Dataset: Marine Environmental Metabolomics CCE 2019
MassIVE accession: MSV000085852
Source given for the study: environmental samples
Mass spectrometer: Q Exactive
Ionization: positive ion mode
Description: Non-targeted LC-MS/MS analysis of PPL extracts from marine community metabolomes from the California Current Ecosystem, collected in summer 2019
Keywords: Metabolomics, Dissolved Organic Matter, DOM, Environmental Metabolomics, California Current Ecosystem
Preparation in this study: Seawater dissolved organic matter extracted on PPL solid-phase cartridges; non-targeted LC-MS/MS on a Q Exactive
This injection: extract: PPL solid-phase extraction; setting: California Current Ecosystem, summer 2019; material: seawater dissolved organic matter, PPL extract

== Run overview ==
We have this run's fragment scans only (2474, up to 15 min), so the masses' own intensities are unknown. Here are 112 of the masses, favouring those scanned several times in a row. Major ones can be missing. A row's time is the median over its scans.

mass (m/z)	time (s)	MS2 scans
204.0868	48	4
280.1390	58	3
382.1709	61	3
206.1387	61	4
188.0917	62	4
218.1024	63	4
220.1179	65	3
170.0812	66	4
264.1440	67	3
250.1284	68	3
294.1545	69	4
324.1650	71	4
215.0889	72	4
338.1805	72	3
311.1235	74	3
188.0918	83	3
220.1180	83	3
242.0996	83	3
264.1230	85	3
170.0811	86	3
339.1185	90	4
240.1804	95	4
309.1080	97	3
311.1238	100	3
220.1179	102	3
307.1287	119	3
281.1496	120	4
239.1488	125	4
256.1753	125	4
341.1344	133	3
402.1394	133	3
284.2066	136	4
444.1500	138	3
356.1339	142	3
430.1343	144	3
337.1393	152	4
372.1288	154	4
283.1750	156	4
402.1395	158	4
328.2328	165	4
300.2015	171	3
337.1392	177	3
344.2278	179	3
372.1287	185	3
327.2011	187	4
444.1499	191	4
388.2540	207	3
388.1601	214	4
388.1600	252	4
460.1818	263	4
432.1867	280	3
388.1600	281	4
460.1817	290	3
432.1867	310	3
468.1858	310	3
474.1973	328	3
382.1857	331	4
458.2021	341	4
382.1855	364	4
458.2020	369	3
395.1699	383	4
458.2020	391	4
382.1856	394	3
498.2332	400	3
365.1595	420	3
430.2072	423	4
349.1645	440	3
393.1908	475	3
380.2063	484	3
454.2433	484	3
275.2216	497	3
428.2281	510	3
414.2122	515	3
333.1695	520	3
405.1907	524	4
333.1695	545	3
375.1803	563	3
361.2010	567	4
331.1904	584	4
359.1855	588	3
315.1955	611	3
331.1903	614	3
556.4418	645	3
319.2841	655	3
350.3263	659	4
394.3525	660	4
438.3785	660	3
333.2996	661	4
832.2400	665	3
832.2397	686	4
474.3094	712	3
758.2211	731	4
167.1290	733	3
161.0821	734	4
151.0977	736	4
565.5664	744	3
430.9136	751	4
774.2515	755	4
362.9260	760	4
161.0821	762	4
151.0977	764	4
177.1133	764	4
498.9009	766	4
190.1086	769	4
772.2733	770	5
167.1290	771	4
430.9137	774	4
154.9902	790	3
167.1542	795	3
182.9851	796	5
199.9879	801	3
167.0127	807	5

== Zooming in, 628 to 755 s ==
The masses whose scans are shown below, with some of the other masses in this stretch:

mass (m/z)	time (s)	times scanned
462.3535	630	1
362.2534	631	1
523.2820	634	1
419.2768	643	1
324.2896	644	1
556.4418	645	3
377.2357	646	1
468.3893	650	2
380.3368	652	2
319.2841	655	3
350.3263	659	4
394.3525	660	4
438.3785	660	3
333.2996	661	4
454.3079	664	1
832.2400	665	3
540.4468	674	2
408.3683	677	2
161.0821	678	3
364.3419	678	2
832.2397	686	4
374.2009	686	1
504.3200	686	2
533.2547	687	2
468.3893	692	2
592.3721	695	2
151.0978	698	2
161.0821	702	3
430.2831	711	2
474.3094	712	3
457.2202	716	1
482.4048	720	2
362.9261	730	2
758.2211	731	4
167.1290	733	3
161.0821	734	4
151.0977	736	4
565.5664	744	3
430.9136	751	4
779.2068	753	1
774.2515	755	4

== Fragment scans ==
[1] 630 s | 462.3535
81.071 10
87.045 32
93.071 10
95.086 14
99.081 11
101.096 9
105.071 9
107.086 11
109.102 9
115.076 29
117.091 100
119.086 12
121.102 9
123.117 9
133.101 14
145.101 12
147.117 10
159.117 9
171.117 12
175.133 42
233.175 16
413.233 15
Candidate ion formulas, none certain: C23H48N3O6+, score 0.08. By mass alone: 171.117 C13H15+, 159.117 C12H15+, 147.117 C11H15+, 145.101 C11H13+, 133.101 C10H13+, 123.117 C9H15+, 121.102 C9H13+, 119.086 C9H11+, 117.091 C6H13O2+, 115.076 C6H11O2+, 109.102 C8H13+, 107.086 C8H11+, 105.071 C8H9+, 101.096 C6H13O+, 99.081 C6H11O+, 95.086 C7H11+, 93.071 C7H9+, 87.045 C4H7O2+, 81.071 C6H9+.

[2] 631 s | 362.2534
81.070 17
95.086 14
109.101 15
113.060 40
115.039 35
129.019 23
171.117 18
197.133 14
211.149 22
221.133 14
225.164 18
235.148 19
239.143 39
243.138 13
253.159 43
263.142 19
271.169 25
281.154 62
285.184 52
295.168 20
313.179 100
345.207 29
Tentative composition C18H36NO6+. This scan alone may not settle the call. Much of the strong signal is not assigned to this ion.

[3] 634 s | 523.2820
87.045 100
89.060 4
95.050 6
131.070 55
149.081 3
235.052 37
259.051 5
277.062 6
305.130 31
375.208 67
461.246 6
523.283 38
By mass alone: 131.070 C6H11O3+, 95.050 C6H7O+, 87.045 C4H7O2+.

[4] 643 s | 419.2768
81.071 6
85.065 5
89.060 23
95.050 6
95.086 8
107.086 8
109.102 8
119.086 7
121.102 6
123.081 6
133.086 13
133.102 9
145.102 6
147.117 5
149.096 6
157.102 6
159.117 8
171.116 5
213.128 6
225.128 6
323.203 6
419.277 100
Ion C23H40NaO5+, likely [M+Na]+ of C23H40O5; structure open. Another ion of the same compound would help confirm this.
Annotated peaks: 81.071 C6H9+; 85.065 C5H9O+; 95.050 C6H7O+; 95.086 C7H11+; 107.086 C8H11+; 109.102 C8H13+; 119.086 C9H11+; 121.102 C9H13+; 123.081 C8H11O+; 133.102 C10H13+; 145.102 C11H13+; 147.117 C11H15+; 149.096 C10H13O+; 157.102 C12H13+; 159.117 C12H15+; 171.116 C13H15+; 213.128 C15H17O+; 225.128 C16H17O+; 419.277 precursor

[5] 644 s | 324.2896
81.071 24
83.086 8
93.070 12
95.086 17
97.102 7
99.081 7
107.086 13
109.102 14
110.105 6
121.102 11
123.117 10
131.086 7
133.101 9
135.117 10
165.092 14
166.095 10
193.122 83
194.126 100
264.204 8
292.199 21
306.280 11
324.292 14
Ion formula C20H38NO2+; adduct and structure open.

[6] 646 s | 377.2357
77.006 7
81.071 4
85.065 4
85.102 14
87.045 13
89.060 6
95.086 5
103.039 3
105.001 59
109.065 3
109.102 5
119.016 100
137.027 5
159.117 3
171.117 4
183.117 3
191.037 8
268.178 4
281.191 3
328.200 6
Ion C19H37O5S+, likely [M+H]+ of C19H36O5S; structure open. Likely class: Carboxylic acids and derivatives. This scan alone may not settle the call.
Annotated peaks: 77.006 C2H5OS+; 85.065 C5H9O+; 85.102 C6H13+; 87.045 C4H7O2+; 95.086 C7H11+; 105.001 C3H5O2S+; 109.102 C8H13+; 119.016 C4H7O2S+; 137.027 C4H9O3S+; 191.037 C7H11O4S+

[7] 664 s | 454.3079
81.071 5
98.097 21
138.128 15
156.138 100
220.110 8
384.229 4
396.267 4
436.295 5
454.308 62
Candidate ion formulas, none certain: C25H45NO4P+, score 0.60. The first would be C25H44NO4P as [M+H]+. If C25H45NO4P+: assigned ions: 220.110 C9H19NO3P+, 156.138 C9H18NO+, 138.128 C9H16N+, 98.097 C6H12N+, 81.071 C6H9+.

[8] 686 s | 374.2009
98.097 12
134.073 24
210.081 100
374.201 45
By mass alone: 98.097 C6H12N+.

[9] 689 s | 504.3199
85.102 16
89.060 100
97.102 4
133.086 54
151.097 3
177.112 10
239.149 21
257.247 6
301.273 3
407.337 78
Likely C12-alkyl-5-ethoxy-sulfate, CCCCCCCCCCCCOCCOCCOCCOCCOCCOS(=O)(=O)O or a close isomer (C22H46O9S, [M+NH4]+).
Annotated peaks: 85.102 C6H13+; 89.060 C4H9O2+; 133.086 C6H13O3+; 177.112 C8H17O4+; 239.149 C10H23O6+; 257.247 C16H33O2+; 407.337 C22H47O6+

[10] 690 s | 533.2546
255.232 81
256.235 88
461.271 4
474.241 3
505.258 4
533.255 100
Tentative composition C33H33N4O3+. This scan alone may not settle the call.

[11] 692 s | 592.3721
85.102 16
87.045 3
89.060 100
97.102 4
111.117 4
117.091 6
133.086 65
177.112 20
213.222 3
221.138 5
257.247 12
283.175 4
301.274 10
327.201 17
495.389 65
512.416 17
Tentatively CCCCCCCCCCCCOCCOCCOCCOCCOCCOCCOCCOS(=O)(=O)O or a related isomer (C26H54O11S, [M+NH4]+). Likely class: Organic sulfuric acids and derivatives.
Annotated peaks: 85.102 C6H13+; 89.060 C4H9O2+; 97.102 C7H13+; 117.091 C6H13O2+; 133.086 C6H13O3+; 177.112 C8H17O4+; 257.247 C16H33O2+; 301.274 C18H37O3+; 327.201 C14H31O8+; 495.389 C26H55O8+

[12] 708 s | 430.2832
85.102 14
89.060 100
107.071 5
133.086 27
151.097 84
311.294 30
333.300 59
Likely 2-[2-(2-tridecoxyethoxy)ethoxy]ethyl hydrogen sulfate, CCCCCCCCCCCCCOCCOCCOCCOS(=O)(=O)O or a close isomer (C19H40O7S, [M+NH4]+).
Annotated peaks: 85.102 C6H13+; 89.060 C4H9O2+; 107.071 C4H11O3+; 133.086 C6H13O3+; 151.097 C6H15O4+; 333.300 C19H41O4+

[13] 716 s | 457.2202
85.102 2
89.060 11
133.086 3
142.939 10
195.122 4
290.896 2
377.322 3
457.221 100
Appears at about the same time as scan 12, and the two masses fit one molecule, C19H40O7S, as [M+NH4]+ there and [M+2Na-H]+ here. Going by this scan only: By mass alone: 133.086 C6H13O3+, 89.060 C4H9O2+, 85.102 C6H13+.

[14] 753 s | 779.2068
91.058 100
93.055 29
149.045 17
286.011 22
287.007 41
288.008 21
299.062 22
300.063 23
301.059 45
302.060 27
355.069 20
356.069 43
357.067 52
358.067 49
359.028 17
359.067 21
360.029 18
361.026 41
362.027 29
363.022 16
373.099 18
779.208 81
By mass alone: 149.045 C5H9O5+, 93.055 C3H9O3+.

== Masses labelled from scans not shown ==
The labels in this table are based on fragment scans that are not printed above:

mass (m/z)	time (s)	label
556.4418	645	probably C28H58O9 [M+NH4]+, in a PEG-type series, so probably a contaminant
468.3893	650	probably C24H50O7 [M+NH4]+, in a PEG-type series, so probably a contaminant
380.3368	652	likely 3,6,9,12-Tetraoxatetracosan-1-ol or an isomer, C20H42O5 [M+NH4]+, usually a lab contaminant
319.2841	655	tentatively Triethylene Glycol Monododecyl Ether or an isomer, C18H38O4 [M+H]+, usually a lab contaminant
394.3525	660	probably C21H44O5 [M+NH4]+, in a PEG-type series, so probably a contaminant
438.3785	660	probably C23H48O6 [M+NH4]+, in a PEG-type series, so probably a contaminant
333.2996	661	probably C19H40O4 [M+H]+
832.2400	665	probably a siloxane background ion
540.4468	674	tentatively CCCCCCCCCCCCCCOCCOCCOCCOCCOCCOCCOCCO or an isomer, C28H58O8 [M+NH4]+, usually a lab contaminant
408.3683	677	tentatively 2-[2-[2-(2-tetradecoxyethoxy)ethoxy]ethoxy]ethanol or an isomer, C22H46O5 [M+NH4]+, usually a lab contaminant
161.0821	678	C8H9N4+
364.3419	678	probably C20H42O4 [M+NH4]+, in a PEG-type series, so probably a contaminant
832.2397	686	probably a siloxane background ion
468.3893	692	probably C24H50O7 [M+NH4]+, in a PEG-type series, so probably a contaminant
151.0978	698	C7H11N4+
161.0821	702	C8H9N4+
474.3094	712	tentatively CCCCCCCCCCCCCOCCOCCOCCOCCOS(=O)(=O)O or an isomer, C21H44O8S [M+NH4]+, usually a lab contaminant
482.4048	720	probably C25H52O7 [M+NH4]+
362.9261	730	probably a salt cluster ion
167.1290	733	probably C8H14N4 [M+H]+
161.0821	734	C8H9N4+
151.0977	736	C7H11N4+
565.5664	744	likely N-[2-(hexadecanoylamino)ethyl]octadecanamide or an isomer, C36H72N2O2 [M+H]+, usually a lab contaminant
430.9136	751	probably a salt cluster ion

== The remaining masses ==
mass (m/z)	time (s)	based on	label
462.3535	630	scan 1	unknown
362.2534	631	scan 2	tentatively C18H36NO6+ (the spectrum may be mixed)
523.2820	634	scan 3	unknown
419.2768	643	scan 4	probably C23H40O5 [M+Na]+
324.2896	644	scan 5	probably C20H38NO2+
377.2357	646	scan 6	probably C19H36O5S [M+H]+
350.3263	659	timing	probably [M+NH4]+ of the molecule that gives 333.2996 (C19H40O4)
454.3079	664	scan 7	unknown
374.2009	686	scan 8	unknown
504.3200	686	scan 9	likely C12-alkyl-5-ethoxy-sulfate or an isomer, C22H46O9S [M+NH4]+, usually a lab contaminant
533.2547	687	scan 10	tentatively C33H33N4O3+
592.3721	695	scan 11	tentatively CCCCCCCCCCCCOCCOCCOCCOCCOCCOCCOCCOS(=O)(=O)O or an isomer, C26H54O11S [M+NH4]+, usually a lab contaminant
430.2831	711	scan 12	likely 2-[2-(2-tridecoxyethoxy)ethoxy]ethyl hydrogen sulfate or an isomer, C19H40O7S [M+NH4]+, usually a lab contaminant
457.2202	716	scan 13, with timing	probably [M+2Na-H]+ of the molecule that gives 430.2831 (C19H40O7S), usually a lab contaminant
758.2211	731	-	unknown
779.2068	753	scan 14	unknown
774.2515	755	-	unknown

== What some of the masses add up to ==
- At 661 s, 2 masses probably come from one molecule, C19H40O4: 333.2996 [M+H]+ and 350.3263 [M+NH4]+.
- At 711 s, 2 masses probably come from one molecule, likely 2-[2-(2-tridecoxyethoxy)ethoxy]ethyl hydrogen sulfate or an isomer (C19H40O7S), usually a lab contaminant: 430.2831 [M+NH4]+ and 457.2202 [M+2Na-H]+.